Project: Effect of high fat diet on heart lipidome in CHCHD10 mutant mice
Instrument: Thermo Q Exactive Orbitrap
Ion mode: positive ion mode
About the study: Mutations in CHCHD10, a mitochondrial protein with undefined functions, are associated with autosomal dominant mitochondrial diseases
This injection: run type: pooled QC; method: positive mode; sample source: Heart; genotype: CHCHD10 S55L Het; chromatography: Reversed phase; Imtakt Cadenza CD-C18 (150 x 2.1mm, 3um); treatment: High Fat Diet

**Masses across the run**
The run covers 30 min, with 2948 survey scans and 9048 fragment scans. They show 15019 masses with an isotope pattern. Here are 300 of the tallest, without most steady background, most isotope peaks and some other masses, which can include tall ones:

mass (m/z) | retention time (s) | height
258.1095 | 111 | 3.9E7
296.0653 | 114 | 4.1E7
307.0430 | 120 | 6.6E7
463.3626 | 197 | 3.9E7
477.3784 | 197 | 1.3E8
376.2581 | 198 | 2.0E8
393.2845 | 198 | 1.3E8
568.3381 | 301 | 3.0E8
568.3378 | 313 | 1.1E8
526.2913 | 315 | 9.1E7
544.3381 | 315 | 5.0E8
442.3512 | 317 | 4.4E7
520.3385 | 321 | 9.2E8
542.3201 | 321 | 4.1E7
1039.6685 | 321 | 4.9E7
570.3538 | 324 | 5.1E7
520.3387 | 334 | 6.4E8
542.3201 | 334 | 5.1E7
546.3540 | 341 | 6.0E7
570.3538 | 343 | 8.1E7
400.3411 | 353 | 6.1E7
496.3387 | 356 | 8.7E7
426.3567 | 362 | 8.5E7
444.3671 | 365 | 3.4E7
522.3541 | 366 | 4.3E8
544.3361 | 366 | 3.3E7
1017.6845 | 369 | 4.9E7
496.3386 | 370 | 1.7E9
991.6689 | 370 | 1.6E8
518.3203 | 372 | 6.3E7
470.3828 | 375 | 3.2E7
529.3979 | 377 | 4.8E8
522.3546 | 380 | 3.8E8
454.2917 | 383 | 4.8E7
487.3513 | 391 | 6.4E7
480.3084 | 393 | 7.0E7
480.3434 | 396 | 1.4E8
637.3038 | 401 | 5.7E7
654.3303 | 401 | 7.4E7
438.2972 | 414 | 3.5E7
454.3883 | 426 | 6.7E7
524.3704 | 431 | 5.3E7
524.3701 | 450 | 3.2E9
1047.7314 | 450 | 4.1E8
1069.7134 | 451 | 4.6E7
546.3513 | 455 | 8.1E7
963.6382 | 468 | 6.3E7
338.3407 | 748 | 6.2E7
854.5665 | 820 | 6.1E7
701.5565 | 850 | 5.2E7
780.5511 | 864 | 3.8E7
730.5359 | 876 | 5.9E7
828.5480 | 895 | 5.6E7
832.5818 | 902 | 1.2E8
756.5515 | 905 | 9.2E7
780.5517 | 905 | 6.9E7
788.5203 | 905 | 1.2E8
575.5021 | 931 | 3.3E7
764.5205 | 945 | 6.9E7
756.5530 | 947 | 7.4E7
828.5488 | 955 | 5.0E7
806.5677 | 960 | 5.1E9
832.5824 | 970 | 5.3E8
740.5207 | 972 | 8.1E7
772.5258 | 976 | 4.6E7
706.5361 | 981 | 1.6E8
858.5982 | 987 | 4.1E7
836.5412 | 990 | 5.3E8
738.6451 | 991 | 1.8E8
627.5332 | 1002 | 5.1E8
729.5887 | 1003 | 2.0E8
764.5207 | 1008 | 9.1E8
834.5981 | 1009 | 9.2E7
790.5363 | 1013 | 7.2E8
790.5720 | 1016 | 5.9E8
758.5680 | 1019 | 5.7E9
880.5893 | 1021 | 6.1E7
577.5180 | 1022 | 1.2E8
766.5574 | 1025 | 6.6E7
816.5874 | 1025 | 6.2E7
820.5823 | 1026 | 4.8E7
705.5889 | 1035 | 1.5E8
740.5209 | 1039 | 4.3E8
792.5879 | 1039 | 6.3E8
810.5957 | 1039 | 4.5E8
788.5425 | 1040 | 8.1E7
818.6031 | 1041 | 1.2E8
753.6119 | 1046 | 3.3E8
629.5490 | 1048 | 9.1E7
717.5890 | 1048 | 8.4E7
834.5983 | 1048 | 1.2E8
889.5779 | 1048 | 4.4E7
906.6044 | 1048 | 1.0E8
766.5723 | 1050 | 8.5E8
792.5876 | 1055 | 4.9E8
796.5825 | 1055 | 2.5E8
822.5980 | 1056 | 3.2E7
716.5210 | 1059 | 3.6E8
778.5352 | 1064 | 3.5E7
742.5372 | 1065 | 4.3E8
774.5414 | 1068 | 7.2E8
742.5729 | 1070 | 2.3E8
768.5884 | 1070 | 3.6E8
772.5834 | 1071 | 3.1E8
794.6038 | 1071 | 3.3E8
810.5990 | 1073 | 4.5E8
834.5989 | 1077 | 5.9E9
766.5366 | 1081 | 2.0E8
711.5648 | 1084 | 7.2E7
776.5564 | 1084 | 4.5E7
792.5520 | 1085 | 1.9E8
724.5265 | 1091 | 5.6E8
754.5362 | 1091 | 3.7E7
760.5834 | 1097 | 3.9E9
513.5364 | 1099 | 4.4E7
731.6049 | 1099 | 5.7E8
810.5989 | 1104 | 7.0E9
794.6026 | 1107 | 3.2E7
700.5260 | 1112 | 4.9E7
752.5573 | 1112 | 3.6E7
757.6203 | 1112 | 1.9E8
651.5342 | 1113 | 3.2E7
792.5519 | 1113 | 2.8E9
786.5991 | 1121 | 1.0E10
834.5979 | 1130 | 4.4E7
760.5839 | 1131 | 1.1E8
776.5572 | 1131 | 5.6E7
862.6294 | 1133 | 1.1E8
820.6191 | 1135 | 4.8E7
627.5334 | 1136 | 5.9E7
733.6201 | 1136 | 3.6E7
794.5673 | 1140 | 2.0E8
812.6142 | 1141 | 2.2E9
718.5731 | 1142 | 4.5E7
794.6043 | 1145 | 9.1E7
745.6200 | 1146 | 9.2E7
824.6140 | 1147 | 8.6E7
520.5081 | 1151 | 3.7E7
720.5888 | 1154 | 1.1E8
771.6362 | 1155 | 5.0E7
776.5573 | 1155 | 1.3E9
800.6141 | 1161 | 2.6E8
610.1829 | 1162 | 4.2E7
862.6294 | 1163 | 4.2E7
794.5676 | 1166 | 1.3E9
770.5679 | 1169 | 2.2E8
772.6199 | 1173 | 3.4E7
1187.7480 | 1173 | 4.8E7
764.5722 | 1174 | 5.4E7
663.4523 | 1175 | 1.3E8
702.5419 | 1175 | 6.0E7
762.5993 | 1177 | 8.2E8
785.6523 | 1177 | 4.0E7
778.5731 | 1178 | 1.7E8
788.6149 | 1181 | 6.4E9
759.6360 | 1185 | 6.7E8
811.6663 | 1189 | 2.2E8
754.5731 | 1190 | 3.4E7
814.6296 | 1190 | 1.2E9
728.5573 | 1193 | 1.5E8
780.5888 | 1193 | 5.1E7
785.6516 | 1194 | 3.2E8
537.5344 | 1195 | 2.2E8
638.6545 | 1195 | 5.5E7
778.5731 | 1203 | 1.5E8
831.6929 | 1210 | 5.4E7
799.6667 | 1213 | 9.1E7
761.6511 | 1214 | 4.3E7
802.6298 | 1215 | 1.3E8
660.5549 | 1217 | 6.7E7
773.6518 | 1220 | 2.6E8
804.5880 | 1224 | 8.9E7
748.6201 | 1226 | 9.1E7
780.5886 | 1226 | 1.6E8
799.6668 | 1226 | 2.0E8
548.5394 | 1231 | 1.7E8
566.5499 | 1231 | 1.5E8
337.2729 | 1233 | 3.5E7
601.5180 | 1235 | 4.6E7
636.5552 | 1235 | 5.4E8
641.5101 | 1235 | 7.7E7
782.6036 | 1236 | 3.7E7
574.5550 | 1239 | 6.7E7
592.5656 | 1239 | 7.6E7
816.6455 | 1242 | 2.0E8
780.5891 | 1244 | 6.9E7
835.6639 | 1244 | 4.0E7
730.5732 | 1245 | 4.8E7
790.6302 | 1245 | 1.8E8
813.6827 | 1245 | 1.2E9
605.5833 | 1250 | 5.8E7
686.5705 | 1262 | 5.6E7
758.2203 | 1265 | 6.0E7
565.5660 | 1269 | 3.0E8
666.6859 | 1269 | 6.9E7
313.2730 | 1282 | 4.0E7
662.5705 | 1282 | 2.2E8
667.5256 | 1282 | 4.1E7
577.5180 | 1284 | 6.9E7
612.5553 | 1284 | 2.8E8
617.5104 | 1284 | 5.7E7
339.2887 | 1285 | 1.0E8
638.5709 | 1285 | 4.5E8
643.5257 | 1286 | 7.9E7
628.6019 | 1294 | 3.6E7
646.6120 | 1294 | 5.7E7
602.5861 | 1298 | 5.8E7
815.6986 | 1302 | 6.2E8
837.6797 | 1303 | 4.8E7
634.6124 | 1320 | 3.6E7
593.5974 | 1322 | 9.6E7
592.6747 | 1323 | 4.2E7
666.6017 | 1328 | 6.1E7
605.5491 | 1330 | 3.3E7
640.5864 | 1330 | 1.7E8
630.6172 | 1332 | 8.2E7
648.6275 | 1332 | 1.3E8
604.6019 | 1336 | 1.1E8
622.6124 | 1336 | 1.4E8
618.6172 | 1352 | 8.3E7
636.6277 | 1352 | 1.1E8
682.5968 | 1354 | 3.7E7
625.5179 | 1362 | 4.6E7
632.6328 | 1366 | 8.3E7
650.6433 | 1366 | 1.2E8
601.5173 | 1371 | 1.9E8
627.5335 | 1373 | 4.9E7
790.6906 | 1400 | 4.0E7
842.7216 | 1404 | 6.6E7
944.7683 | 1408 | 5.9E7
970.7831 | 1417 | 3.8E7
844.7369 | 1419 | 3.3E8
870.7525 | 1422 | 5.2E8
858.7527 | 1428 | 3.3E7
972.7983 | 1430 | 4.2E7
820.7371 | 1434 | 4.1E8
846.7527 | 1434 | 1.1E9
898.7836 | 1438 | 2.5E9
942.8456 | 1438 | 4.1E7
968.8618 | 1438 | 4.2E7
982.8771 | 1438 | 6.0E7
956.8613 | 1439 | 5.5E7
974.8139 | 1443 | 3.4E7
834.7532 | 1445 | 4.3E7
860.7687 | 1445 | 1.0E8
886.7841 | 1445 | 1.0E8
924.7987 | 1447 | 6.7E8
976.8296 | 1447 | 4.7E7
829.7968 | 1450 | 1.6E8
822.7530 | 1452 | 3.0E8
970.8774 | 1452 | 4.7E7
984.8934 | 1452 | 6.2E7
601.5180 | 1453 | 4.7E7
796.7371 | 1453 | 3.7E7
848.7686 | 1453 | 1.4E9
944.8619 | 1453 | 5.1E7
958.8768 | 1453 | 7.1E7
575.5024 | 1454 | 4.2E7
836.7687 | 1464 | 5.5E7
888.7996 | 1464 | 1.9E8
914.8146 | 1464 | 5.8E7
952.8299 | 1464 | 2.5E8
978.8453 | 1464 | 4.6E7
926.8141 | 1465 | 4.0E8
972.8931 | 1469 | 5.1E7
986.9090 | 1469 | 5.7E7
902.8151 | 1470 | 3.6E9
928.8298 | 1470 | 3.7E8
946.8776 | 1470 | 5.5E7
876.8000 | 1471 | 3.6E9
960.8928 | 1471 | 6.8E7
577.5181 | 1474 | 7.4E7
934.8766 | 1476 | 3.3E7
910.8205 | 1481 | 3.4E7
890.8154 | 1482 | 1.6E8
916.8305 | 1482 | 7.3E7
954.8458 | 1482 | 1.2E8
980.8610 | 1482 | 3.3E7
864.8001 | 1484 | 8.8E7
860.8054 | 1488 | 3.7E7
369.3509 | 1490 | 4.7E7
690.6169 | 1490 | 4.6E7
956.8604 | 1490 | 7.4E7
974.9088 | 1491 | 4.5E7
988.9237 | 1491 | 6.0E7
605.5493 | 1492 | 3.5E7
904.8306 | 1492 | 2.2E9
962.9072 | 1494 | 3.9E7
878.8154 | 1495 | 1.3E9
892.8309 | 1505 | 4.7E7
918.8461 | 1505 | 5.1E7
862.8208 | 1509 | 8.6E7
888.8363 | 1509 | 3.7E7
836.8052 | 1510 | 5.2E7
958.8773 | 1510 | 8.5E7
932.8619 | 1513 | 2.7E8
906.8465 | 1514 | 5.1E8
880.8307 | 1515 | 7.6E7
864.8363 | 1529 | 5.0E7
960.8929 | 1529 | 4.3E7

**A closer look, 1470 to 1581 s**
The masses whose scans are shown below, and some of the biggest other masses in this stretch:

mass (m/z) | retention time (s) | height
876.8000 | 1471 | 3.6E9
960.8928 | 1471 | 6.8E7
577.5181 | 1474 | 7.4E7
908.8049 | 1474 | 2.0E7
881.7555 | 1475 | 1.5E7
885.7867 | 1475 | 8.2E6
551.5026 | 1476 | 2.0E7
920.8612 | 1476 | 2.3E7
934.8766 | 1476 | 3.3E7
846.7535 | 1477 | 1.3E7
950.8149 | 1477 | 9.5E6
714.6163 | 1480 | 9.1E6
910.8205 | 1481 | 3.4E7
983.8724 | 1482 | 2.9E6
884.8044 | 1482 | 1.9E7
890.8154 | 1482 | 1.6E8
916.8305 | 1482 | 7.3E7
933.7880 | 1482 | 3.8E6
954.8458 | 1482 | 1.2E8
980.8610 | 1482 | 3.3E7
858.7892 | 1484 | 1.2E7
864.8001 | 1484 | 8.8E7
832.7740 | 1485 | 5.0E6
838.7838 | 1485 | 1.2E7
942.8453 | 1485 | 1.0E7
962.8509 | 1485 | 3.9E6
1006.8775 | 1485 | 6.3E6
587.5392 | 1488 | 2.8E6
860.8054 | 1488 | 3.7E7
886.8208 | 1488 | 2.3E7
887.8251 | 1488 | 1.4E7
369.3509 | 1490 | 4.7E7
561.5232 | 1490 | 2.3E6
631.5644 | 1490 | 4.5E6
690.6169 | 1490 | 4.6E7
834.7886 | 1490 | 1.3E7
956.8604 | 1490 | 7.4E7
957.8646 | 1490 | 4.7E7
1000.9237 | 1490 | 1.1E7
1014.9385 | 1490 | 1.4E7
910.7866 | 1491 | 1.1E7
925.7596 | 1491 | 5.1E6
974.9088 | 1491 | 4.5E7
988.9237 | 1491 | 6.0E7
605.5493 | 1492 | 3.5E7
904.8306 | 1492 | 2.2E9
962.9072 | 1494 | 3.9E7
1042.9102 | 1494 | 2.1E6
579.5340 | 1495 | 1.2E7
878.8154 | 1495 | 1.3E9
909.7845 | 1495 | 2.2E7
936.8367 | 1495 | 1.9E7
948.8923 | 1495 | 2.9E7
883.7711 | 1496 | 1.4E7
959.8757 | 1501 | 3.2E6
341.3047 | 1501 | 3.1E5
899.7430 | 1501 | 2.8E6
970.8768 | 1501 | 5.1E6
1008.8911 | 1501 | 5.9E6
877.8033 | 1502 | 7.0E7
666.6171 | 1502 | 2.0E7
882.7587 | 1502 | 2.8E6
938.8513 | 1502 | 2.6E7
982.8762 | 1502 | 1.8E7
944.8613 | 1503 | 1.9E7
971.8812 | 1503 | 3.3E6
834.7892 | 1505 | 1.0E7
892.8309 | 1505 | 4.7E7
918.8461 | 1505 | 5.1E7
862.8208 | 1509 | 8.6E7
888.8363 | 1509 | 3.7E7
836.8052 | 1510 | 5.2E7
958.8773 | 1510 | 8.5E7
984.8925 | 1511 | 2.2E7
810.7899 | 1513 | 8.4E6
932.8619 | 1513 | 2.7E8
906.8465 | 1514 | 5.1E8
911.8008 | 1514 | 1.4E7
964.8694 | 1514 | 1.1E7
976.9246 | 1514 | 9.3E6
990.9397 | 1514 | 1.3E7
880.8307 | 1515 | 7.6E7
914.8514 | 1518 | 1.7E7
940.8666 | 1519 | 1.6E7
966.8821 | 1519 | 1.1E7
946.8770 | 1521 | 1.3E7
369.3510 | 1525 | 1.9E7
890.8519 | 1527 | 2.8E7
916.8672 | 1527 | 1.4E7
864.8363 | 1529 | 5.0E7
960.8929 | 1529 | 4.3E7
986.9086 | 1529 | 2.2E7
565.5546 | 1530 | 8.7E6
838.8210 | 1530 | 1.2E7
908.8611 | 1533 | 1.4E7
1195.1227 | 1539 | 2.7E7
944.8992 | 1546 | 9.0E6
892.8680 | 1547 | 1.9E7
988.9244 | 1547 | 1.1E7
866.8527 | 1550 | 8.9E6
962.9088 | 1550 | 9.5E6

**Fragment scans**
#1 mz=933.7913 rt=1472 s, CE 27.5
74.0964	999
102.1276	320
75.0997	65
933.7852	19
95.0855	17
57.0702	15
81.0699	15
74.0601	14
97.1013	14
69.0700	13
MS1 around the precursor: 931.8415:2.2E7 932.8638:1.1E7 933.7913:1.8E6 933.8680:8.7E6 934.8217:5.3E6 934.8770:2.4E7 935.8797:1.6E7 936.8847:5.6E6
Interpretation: By mass alone: 102.1276 C6H16N+, 74.0964 C4H12N+. The spectrum may be mixed.

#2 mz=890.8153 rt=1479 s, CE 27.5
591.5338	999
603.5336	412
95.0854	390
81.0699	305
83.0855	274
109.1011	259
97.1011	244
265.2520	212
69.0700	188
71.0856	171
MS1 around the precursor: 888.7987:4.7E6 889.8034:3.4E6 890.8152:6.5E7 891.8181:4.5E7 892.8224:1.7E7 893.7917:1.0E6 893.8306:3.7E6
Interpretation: Level 3: TG 53:2 | C56H104O6 | [M+NH4]+.
Assigned peaks:
- 603.5336 = C39H71O4+
- 591.5338 = C38H71O4+
- 265.2520 = C18H33O+
- 109.1011 = C8H13+
- 97.1011 = C7H13+
- 95.0854 = C7H11+
- 83.0855 = C6H11+
- 81.0699 = C6H9+
- 71.0856 = C5H11+
- 69.0700 = C5H9+

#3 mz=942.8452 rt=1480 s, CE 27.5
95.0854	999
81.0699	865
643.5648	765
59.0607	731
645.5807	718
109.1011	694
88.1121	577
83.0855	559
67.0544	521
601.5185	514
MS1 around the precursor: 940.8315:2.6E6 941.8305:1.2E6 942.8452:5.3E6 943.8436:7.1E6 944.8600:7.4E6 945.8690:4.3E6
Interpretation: Ion formula probably C58H113NNaO6+. Another ion of the same compound would help confirm this. (p = 0.79).
Assigned peaks:
- 643.5648 = C40H76NaO4+
- 109.1011 = C8H13+
- 95.0854 = C7H11+
- 88.1121 = C5H14N+
- 83.0855 = C6H11+
- 81.0699 = C6H9+
- 67.0544 = C5H7+

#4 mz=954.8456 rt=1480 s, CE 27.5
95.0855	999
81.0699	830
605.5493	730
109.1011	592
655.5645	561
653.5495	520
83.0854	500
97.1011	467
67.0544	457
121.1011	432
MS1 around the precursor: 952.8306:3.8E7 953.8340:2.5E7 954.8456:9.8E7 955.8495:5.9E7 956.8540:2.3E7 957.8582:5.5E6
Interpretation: Lipid: TG 58:5 (C61H108O6, [M+NH4]+).
Assigned peaks:
- 655.5645 = C43H75O4+
- 653.5495 = C43H73O4+
- 605.5493 = C39H73O4+
- 121.1011 = C9H13+
- 109.1011 = C8H13+
- 97.1011 = C7H13+
- 95.0855 = C7H11+
- 83.0854 = C6H11+
- 81.0699 = C6H9+
- 67.0544 = C5H7+

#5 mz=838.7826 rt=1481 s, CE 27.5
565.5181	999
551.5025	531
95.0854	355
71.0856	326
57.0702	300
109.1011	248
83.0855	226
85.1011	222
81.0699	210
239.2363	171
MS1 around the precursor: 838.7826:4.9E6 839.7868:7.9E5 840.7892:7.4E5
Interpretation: [M+NH4]+ of TG 49:0, C52H100O6 (rule-based lipid annotation).
Assigned peaks:
- 565.5181 = C36H69O4+
- 551.5025 = C35H67O4+
- 239.2363 = C16H31O+
- 109.1011 = C8H13+
- 95.0854 = C7H11+
- 85.1011 = C6H13+
- 83.0855 = C6H11+
- 81.0699 = C6H9+
- 71.0856 = C5H11+
- 57.0702 = C4H9+

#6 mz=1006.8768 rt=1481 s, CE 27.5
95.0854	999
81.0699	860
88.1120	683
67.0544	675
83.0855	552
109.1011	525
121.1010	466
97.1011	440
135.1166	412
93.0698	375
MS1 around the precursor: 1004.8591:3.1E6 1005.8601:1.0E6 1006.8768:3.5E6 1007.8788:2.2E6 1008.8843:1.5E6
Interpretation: Ion formula C65H116NO6+; adduct and structure open. (p = 0.99). Likely class: Glycerolipids.
Assigned peaks:
- 135.1166 = C10H15+
- 121.1010 = C9H13+
- 109.1011 = C8H13+
- 97.1011 = C7H13+
- 95.0854 = C7H11+
- 93.0698 = C7H9+
- 83.0855 = C6H11+
- 81.0699 = C6H9+
- 67.0544 = C5H7+

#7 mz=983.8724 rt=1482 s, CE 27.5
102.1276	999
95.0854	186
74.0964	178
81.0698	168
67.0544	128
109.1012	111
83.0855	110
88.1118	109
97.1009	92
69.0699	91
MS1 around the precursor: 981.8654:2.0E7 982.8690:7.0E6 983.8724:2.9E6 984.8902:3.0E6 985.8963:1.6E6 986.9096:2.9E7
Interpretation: Ion formula probably C62H115N2O6+. Another ion of the same compound would help confirm this. (p = 0.88).
Assigned peaks:
- 109.1012 = C8H13+
- 102.1276 = C6H16N+
- 97.1009 = C7H13+
- 95.0854 = C7H11+
- 88.1118 = C5H14N+
- 83.0855 = C6H11+
- 81.0698 = C6H9+
- 74.0964 = C4H12N+
- 69.0699 = C5H9+
- 67.0544 = C5H7+

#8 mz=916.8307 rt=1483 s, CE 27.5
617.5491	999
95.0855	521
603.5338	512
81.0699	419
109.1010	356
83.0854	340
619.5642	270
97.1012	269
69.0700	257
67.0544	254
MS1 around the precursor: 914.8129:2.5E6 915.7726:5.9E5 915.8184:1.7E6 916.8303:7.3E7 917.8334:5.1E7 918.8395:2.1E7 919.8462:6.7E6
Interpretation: Lipid: TG 55:3 (C58H106O6, [M+NH4]+).
Assigned peaks:
- 619.5642 = C40H75O4+
- 617.5491 = C40H73O4+
- 603.5338 = C39H71O4+
- 109.1010 = C8H13+
- 97.1012 = C7H13+
- 95.0855 = C7H11+
- 83.0854 = C6H11+
- 81.0699 = C6H9+
- 69.0700 = C5H9+
- 67.0544 = C5H7+

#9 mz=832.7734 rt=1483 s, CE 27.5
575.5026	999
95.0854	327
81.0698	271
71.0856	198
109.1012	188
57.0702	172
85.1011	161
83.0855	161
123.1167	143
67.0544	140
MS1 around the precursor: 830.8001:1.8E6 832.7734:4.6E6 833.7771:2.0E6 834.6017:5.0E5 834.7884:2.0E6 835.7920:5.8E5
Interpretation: Ion formula probably C53H102NO5+.
Assigned peaks:
- 575.5026 = C37H67O4+
- 123.1167 = C9H15+
- 109.1012 = C8H13+
- 95.0854 = C7H11+
- 85.1011 = C6H13+
- 83.0855 = C6H11+
- 81.0698 = C6H9+
- 71.0856 = C5H11+
- 67.0544 = C5H7+
- 57.0702 = C4H9+

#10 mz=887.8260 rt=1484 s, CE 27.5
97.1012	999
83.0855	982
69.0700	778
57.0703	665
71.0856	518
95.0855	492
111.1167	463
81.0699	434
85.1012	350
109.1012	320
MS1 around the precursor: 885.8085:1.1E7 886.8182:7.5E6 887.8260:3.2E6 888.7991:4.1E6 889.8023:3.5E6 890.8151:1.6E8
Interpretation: Ion formula probably C57H108NO5+.

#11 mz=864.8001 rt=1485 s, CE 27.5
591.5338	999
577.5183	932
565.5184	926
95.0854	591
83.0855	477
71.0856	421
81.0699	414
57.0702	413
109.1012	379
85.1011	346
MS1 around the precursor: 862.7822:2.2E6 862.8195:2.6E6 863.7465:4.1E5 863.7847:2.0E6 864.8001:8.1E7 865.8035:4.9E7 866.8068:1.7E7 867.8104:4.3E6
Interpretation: [M+NH4]+ of TG 51:1, C54H102O6 (rule-based lipid annotation).
Assigned peaks:
- 591.5338 = C38H71O4+
- 577.5183 = C37H69O4+
- 565.5184 = C36H69O4+
- 109.1012 = C8H13+
- 95.0854 = C7H11+
- 85.1011 = C6H13+
- 83.0855 = C6H11+
- 81.0699 = C6H9+
- 71.0856 = C5H11+
- 57.0702 = C4H9+

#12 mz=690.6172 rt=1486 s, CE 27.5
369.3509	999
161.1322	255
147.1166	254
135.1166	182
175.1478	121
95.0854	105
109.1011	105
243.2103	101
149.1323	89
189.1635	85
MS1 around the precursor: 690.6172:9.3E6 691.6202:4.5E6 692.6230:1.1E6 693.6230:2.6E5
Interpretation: CE 20:4, C47H76O2, [M+NH4]+; cholesteryl ester by its class-specific fragments.
Assigned peaks:
- 369.3509 = C27H45+
- 243.2103 = C18H27+
- 189.1635 = C14H21+
- 175.1478 = C13H19+
- 161.1322 = C12H17+
- 149.1323 = C11H17+
- 147.1166 = C11H15+
- 135.1166 = C10H15+
- 109.1011 = C8H13+
- 95.0854 = C7H11+

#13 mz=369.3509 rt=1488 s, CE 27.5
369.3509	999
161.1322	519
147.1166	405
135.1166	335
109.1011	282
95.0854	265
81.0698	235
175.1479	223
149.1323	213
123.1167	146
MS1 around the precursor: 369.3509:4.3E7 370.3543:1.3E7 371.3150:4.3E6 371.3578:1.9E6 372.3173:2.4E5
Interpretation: Comes out with scan 12, which has this ion among its fragments, so it may be a piece broken off in the ion source. From this scan alone: Ion formula C27H45+; adduct and structure open. (p = 1.00). Likely class: Steroids and steroid derivatives.
Assigned peaks:
- 369.3509 = precursor
- 175.1479 = C13H19+
- 161.1322 = C12H17+
- 149.1323 = C11H17+
- 147.1166 = C11H15+
- 135.1166 = C10H15+
- 123.1167 = C9H15+
- 109.1011 = C8H13+
- 95.0854 = C7H11+
- 81.0698 = C6H9+

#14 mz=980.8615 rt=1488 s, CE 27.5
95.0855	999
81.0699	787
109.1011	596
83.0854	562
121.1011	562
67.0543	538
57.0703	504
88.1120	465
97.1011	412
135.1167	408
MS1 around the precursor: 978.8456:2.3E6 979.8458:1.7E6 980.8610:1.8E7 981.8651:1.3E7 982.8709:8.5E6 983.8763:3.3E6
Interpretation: Ion formula C63H114NO6+; adduct and structure open. (p = 0.93). Likely class: Glycerolipids.
Assigned peaks:
- 135.1167 = C10H15+
- 121.1011 = C9H13+
- 109.1011 = C8H13+
- 97.1011 = C7H13+
- 95.0855 = C7H11+
- 83.0854 = C6H11+
- 81.0699 = C6H9+
- 67.0543 = C5H7+
- 57.0703 = C4H9+

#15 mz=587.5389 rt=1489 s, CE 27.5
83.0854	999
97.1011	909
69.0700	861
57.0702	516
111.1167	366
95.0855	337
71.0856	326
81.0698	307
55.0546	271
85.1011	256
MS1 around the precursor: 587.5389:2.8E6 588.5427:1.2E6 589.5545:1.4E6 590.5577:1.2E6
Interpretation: Ion formula probably C39H71O3+. Another ion of the same compound would help confirm this. (p = 0.68).
Assigned peaks:
- 111.1167 = C8H15+
- 97.1011 = C7H13+
- 95.0855 = C7H11+
- 85.1011 = C6H13+
- 83.0854 = C6H11+
- 81.0698 = C6H9+
- 71.0856 = C5H11+
- 69.0700 = C5H9+
- 57.0702 = C4H9+
- 55.0546 = C4H7+

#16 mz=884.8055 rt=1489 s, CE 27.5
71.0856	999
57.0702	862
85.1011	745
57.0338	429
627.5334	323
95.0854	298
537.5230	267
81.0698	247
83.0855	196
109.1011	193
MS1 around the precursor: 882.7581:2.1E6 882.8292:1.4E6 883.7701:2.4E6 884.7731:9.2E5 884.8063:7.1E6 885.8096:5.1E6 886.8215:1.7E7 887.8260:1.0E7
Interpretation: Ion formula C57H106NO5+; adduct and structure open. Another ion of the same compound would help confirm this. (p = 0.93).
Assigned peaks:
- 627.5334 = C41H71O4+
- 537.5230 = C35H69O3+
- 109.1011 = C8H13+
- 95.0854 = C7H11+
- 85.1011 = C6H13+
- 83.0855 = C6H11+
- 81.0698 = C6H9+
- 71.0856 = C5H11+
- 57.0702 = C4H9+
- 57.0338 = C3H5O+

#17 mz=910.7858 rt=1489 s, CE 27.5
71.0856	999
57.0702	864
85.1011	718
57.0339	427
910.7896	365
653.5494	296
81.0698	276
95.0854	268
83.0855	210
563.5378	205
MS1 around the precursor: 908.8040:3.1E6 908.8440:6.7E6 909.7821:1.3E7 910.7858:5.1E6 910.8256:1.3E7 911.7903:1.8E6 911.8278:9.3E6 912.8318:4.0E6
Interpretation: By mass alone: 95.0854 C7H11+, 85.1011 C6H13+, 83.0855 C6H11+, 81.0698 C6H9+, 71.0856 C5H11+, 57.0702 C4H9+, 57.0339 C3H5O+. The spectrum may be mixed.

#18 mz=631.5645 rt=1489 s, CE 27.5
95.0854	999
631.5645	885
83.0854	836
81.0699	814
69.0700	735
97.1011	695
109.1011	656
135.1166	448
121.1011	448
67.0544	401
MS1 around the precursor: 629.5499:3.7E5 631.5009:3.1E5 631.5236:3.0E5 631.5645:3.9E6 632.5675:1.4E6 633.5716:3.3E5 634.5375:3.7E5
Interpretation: Ion formula C41H75O4+; adduct and structure open. (p = 0.99). Likely class: Glycerolipids.
Assigned peaks:
- 631.5645 = precursor
- 135.1166 = C10H15+
- 121.1011 = C9H13+
- 109.1011 = C8H13+
- 97.1011 = C7H13+
- 95.0854 = C7H11+
- 83.0854 = C6H11+
- 81.0699 = C6H9+
- 69.0700 = C5H9+
- 67.0544 = C5H7+

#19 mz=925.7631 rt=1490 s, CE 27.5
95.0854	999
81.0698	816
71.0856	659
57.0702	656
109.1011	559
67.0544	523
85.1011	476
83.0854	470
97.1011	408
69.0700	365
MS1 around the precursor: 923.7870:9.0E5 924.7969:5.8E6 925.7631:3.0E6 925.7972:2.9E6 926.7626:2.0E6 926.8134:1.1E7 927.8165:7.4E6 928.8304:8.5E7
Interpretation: Ion formula probably C57H106KO6+.
Assigned peaks:
- 109.1011 = C8H13+
- 97.1011 = C7H13+
- 95.0854 = C7H11+
- 85.1011 = C6H13+
- 83.0854 = C6H11+
- 81.0698 = C6H9+
- 71.0856 = C5H11+
- 69.0700 = C5H9+
- 67.0544 = C5H7+
- 57.0702 = C4H9+

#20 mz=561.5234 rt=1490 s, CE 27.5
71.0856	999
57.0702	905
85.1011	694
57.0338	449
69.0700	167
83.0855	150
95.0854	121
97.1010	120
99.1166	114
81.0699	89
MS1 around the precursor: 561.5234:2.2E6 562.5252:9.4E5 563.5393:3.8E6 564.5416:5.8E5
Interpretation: Ion formula probably C37H69O3+. A better scan would help confirm this. (p = 0.69).
Assigned peaks:
- 99.1166 = C7H15+
- 97.1010 = C7H13+
- 95.0854 = C7H11+
- 85.1011 = C6H13+
- 83.0855 = C6H11+
- 81.0699 = C6H9+
- 71.0856 = C5H11+
- 69.0700 = C5H9+
- 57.0702 = C4H9+
- 57.0338 = C3H5O+

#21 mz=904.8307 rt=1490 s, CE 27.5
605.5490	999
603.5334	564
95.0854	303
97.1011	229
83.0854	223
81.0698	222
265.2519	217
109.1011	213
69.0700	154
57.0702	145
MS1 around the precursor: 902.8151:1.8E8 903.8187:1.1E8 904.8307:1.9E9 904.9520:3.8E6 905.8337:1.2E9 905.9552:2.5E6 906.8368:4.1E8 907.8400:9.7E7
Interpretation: Elutes with scan 19, and the two masses fit one molecule, C57H106O6, as [M+K]+ there and [M+NH4]+ here. [M+NH4]+ of TG 54:2, C57H106O6 (rule-based lipid annotation).
Assigned peaks:
- 605.5490 = C39H73O4+
- 603.5334 = C39H71O4+
- 265.2519 = C18H33O+
- 109.1011 = C8H13+
- 97.1011 = C7H13+
- 95.0854 = C7H11+
- 83.0854 = C6H11+
- 81.0698 = C6H9+
- 69.0700 = C5H9+
- 57.0702 = C4H9+

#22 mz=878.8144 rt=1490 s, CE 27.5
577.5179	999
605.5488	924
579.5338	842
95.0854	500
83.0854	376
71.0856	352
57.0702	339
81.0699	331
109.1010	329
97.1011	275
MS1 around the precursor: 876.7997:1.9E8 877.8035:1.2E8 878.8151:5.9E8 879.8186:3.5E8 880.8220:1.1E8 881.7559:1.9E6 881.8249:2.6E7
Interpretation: [M+NH4]+ of TG 52:1, C55H104O6 (rule-based lipid annotation).
Assigned peaks:
- 605.5488 = C39H73O4+
- 579.5338 = C37H71O4+
- 577.5179 = C37H69O4+
- 109.1010 = C8H13+
- 97.1011 = C7H13+
- 95.0854 = C7H11+
- 83.0854 = C6H11+
- 81.0699 = C6H9+
- 71.0856 = C5H11+
- 57.0702 = C4H9+

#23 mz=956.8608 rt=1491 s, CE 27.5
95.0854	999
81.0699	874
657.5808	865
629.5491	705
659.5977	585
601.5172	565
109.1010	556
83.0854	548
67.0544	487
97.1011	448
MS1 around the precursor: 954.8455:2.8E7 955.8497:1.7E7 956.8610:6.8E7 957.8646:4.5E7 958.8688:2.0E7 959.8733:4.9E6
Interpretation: triacylglycerol; TG 58:4; C61H110O6; [M+NH4]+.
Assigned peaks:
- 659.5977 = C43H79O4+
- 657.5808 = C43H77O4+
- 629.5491 = C41H73O4+
- 601.5172 = C39H69O4+
- 109.1010 = C8H13+
- 97.1011 = C7H13+
- 95.0854 = C7H11+
- 83.0854 = C6H11+
- 81.0699 = C6H9+
- 67.0544 = C5H7+

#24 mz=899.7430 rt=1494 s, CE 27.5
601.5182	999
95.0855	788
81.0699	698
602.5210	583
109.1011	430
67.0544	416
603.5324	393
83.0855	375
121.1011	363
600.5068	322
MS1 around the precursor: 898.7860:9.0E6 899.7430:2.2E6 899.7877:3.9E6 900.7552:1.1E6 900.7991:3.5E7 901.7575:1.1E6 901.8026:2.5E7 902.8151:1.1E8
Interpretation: Ion formula probably C55H104KO6+.
Assigned peaks:
- 603.5324 = C39H71O4+
- 601.5182 = C39H69O4+
- 121.1011 = C9H13+
- 109.1011 = C8H13+
- 95.0855 = C7H11+
- 83.0855 = C6H11+
- 81.0699 = C6H9+
- 67.0544 = C5H7+

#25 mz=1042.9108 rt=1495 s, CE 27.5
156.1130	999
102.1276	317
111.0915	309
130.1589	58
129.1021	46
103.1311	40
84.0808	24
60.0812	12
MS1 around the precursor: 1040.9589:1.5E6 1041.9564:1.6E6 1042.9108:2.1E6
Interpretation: By mass alone: 156.1130 C7H14N3O+, 130.1589 C8H20N+, 111.0915 C6H11N2+, 102.1276 C6H16N+.

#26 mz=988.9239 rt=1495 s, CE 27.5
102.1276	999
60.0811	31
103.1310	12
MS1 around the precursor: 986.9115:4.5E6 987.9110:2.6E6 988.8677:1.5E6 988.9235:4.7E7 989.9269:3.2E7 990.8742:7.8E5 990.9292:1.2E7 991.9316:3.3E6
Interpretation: Ion formula probably C63H122NO6+. (p = 0.79) Likely class: Glycerolipids.

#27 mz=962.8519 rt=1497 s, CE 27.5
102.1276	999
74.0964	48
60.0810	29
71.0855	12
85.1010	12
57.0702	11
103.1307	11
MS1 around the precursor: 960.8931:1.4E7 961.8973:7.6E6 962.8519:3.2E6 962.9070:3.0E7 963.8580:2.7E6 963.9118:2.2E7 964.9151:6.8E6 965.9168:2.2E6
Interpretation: Ion formula probably C63H112NO5+. Another ion of the same compound would help confirm this. (p = 0.67) The spectrum may be mixed.
Assigned peaks:
- 102.1276 = C6H16N+
- 74.0964 = C4H12N+

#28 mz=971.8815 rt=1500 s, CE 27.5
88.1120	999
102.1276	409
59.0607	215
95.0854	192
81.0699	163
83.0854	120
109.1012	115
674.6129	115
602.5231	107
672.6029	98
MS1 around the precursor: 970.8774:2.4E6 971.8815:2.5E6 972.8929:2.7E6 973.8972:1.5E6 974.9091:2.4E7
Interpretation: Ion formula C62H116NO6+; adduct and structure open. (p = 0.98) Likely class: Glycerolipids. The selected precursor is its M+1 isotope peak.

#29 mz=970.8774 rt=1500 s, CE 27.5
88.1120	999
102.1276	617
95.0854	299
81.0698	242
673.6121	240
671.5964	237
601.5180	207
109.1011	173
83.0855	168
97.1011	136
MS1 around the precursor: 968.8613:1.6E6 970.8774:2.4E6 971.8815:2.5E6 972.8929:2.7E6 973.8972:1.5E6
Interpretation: Ion formula C62H116NO6+; adduct and structure open. (p = 1.00). Likely class: Glycerolipids.
Assigned peaks:
- 673.6121 = C44H81O4+
- 671.5964 = C44H79O4+
- 601.5180 = C39H69O4+
- 109.1011 = C8H13+
- 97.1011 = C7H13+
- 95.0854 = C7H11+
- 83.0855 = C6H11+
- 81.0698 = C6H9+

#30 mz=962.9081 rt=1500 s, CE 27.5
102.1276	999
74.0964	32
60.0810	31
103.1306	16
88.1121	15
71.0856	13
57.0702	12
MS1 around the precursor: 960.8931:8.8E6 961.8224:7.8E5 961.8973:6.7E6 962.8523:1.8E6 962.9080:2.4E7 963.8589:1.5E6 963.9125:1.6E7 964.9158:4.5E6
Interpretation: Ion formula probably C61H120NO6+. (p = 0.85)

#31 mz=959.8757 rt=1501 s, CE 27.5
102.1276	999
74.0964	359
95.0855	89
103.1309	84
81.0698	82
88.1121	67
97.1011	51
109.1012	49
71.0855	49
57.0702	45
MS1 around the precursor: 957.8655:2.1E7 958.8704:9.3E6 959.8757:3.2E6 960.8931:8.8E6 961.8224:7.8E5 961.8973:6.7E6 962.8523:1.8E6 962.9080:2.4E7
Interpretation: Ion formula probably C60H115N2O6+. Another ion of the same compound would help confirm this. (p = 0.55).
Assigned peaks:
- 109.1012 = C8H13+
- 102.1276 = C6H16N+
- 97.1011 = C7H13+
- 95.0855 = C7H11+
- 88.1121 = C5H14N+
- 81.0698 = C6H9+
- 74.0964 = C4H12N+
- 71.0855 = C5H11+
- 57.0702 = C4H9+

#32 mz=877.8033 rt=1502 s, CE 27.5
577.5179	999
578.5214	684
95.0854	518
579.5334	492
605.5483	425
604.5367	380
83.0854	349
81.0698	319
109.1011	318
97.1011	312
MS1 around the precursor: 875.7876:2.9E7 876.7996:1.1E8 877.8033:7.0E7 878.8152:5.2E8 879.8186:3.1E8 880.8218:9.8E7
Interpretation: Ion formula probably C55H106NO6+.

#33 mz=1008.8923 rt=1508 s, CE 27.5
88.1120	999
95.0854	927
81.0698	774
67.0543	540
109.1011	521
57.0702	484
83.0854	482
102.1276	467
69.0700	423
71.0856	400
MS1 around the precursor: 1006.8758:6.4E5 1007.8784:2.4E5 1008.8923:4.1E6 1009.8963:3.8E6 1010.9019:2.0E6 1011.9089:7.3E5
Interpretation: Ion formula probably C65H118NO6+. (p = 0.69).
Assigned peaks:
- 109.1011 = C8H13+
- 95.0854 = C7H11+
- 83.0854 = C6H11+
- 81.0698 = C6H9+
- 71.0856 = C5H11+
- 69.0700 = C5H9+
- 67.0543 = C5H7+
- 57.0702 = C4H9+

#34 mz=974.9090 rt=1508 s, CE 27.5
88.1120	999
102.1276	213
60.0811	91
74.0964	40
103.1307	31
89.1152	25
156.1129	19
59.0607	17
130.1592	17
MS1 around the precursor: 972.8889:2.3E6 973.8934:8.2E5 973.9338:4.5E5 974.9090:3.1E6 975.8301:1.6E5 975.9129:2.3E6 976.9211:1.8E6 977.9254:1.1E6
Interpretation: By mass alone: 102.1276 C6H16N+, 88.1120 C5H14N+, 60.0811 C3H10N+.

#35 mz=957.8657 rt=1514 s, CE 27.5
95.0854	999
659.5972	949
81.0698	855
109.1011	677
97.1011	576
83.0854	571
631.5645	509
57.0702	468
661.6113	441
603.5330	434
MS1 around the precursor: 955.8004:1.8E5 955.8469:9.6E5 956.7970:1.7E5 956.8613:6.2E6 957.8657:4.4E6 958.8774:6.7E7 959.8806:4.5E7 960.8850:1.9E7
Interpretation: Ion formula C61H114NO6+; adduct and structure open. (p = 0.94) Likely class: Glycerolipids. The selected precursor is its M+1 isotope peak.

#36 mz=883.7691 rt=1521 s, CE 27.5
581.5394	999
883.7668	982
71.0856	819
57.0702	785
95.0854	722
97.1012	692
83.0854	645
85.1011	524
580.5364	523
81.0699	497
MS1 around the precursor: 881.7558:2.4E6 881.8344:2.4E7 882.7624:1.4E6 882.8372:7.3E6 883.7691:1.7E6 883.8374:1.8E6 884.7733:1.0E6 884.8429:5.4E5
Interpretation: This mass peaks at the same time as that of scan 22, and the two masses fit one molecule, C55H104O6, as [M+NH4]+ there and [M+Na]+ here. The ion is then C55H104NaO6+.
Assigned peaks:
- 883.7668 = precursor
- 97.1012 = C7H13+
- 95.0854 = C7H11+
- 85.1011 = C6H13+
- 83.0854 = C6H11+
- 81.0699 = C6H9+
- 71.0856 = C5H11+
- 57.0702 = C4H9+

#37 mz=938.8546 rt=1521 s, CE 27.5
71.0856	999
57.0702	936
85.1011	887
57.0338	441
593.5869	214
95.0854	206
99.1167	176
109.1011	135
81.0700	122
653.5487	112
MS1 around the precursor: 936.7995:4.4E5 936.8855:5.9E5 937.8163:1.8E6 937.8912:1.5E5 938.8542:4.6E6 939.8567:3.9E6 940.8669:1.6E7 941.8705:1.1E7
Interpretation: By mass alone: 109.1011 C8H13+, 99.1167 C7H15+, 95.0854 C7H11+, 85.1011 C6H13+, 81.0700 C6H9+, 71.0856 C5H11+, 57.0702 C4H9+, 57.0338 C3H5O+.

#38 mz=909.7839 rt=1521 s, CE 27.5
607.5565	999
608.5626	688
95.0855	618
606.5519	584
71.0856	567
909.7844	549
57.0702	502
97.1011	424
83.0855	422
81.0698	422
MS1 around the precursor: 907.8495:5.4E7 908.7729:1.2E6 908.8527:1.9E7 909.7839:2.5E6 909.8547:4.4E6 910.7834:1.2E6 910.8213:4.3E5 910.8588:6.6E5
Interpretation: This mass peaks at the same time as that of scan 21, and the two masses fit one molecule, C57H106O6, as [M+NH4]+ there and [M+Na]+ here. So this ion is probably C57H106NaO6+.
Assigned peaks:
- 909.7844 = precursor
- 97.1011 = C7H13+
- 95.0855 = C7H11+
- 83.0855 = C6H11+
- 81.0698 = C6H9+
- 71.0856 = C5H11+
- 57.0702 = C4H9+

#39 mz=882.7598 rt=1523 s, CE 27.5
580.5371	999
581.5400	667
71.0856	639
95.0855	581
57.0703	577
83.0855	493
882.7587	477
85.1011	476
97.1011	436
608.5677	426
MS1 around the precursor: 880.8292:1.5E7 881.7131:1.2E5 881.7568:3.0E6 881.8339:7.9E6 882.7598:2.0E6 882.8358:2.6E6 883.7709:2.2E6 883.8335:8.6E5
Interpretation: By mass alone: 97.1011 C7H13+, 95.0855 C7H11+, 85.1011 C6H13+, 83.0855 C6H11+, 71.0856 C5H11+, 57.0703 C4H9+. The spectrum may be mixed.

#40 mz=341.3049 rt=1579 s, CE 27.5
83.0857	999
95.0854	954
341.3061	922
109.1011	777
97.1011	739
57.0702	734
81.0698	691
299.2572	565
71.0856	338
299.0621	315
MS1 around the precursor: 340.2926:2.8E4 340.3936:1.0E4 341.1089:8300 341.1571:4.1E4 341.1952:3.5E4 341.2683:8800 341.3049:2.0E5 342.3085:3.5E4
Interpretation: Ion formula C21H41O3+; adduct and structure open. May be an in-source fragment. (p = 0.93).
Assigned peaks:
- 341.3061 = precursor
- 299.2572 = C18H35O3+
- 109.1011 = C8H13+
- 97.1011 = C7H13+
- 95.0854 = C7H11+
- 83.0857 = C6H11+
- 81.0698 = C6H9+
- 71.0856 = C5H11+
- 57.0702 = C4H9+

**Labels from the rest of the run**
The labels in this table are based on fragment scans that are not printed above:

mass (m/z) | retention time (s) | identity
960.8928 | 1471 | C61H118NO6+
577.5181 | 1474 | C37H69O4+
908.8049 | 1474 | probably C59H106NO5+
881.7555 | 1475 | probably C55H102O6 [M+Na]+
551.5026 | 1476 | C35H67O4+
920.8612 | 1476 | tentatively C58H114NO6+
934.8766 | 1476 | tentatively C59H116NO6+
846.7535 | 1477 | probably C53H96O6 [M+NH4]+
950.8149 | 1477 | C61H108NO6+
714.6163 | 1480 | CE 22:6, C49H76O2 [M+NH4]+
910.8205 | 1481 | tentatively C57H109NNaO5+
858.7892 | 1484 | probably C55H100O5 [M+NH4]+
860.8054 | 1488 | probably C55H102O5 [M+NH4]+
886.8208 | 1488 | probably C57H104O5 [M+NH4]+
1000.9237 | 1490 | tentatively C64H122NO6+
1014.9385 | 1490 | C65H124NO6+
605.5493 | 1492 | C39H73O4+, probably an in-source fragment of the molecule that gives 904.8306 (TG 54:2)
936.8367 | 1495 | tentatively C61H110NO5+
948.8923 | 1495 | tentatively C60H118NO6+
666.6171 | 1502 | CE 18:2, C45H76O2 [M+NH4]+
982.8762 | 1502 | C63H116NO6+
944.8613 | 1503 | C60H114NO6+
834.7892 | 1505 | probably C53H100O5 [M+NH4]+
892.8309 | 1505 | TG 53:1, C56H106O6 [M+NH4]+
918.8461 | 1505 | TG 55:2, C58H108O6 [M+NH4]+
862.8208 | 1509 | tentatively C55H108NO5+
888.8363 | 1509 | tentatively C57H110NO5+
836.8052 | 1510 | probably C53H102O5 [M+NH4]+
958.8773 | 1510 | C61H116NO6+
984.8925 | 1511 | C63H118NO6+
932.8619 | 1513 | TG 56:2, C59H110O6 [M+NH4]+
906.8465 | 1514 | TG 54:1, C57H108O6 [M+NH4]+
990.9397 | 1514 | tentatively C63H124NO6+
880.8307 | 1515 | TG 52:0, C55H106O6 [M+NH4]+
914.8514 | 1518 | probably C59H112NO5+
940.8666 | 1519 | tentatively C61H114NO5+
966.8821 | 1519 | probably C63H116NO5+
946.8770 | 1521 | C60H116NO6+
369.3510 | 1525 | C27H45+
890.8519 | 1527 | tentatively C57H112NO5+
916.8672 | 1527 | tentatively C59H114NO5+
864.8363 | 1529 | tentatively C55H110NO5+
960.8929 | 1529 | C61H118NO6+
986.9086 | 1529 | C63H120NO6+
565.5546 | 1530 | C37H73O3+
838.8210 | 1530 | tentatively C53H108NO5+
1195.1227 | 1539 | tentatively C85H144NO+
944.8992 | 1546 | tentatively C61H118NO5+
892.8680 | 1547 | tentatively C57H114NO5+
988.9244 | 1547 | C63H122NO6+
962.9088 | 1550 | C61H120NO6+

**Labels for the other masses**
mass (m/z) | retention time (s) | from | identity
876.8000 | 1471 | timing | probably [M+NH4]+ of the molecule that gives 881.7555 (C55H102O6)
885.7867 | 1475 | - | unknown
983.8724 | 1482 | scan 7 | tentatively C62H115N2O6+
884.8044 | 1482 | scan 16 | probably C57H106NO5+
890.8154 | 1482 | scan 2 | TG 53:2, C56H104O6 [M+NH4]+
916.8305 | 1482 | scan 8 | TG 55:3, C58H106O6 [M+NH4]+
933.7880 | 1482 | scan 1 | unknown
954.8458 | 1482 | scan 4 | TG 58:5, C61H108O6 [M+NH4]+
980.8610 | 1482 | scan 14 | C63H114NO6+
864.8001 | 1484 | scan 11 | TG 51:1, C54H102O6 [M+NH4]+
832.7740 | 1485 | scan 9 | tentatively C53H102NO5+
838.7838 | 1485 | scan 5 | TG 49:0, C52H100O6 [M+NH4]+
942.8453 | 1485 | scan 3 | tentatively C58H113NNaO6+
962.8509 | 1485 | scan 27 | tentatively C63H112NO5+ (the spectrum may be mixed)
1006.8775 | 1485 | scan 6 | C65H116NO6+
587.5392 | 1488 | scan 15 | tentatively C39H71O3+
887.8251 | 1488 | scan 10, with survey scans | probably an isotope peak of 886.8208
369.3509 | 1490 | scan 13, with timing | C27H45+, probably an in-source fragment of the molecule that gives 690.6169 (CE 20:4)
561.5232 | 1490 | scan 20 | tentatively C37H69O3+
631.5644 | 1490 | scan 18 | C41H75O4+
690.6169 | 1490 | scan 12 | CE 20:4, C47H76O2 [M+NH4]+
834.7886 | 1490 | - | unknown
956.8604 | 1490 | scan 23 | TG 58:4, C61H110O6 [M+NH4]+
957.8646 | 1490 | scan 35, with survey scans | probably an isotope peak of 956.8604
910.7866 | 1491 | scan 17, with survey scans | probably an isotope peak of 909.7845
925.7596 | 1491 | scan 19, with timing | probably [M+K]+ of the molecule that gives 904.8306 (TG 54:2)
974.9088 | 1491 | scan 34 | unknown
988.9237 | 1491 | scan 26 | tentatively C63H122NO6+
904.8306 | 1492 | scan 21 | TG 54:2, C57H106O6 [M+NH4]+
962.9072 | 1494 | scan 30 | tentatively C61H120NO6+
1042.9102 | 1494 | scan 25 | unknown
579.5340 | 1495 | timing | probably an in-source fragment of the molecule that gives 878.8154 (TG 52:1)
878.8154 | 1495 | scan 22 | TG 52:1, C55H104O6 [M+NH4]+
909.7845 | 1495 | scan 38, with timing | probably [M+Na]+ of the molecule that gives 904.8306 (TG 54:2)
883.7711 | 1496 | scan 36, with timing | probably [M+Na]+ of the molecule that gives 878.8154 (TG 52:1)
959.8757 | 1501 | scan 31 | tentatively C60H115N2O6+
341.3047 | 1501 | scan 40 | C21H41O3+
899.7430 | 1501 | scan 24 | tentatively C55H104KO6+
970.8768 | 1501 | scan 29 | C62H116NO6+
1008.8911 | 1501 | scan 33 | tentatively C65H118NO6+
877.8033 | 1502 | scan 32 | perhaps an isotope peak of C55H106NO6+
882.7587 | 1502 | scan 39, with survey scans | probably an isotope peak of 881.7574
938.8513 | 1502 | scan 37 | unknown
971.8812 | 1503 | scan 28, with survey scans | probably an isotope peak of 970.8768
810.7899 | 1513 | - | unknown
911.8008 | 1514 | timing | probably [M+Na]+ of the molecule that gives 906.8465 (TG 54:1)
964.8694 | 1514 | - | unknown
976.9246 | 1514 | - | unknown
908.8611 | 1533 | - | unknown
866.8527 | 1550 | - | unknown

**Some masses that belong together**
- At 1475 s, 2 masses probably come from one molecule, C55H102O6: 881.7555 [M+Na]+ and 876.8000 [M+NH4]+.
- At 1490 s, 2 masses probably come from one molecule, CE 20:4 (C47H76O2): 690.6169 [M+NH4]+ and 369.3509 fragment.
- At 1492 s, 4 masses probably come from one molecule, TG 54:2 (C57H106O6): 904.8306 [M+NH4]+, 909.7845 [M+Na]+, 925.7596 [M+K]+ and 605.5493 fragment.
- At 1495 s, 3 masses probably come from one molecule, TG 52:1 (C55H104O6): 878.8154 [M+NH4]+, 883.7711 [M+Na]+ and 579.5340 fragment.
- At 1514 s, 2 masses probably come from one molecule, TG 54:1 (C57H108O6): 906.8465 [M+NH4]+ and 911.8008 [M+Na]+.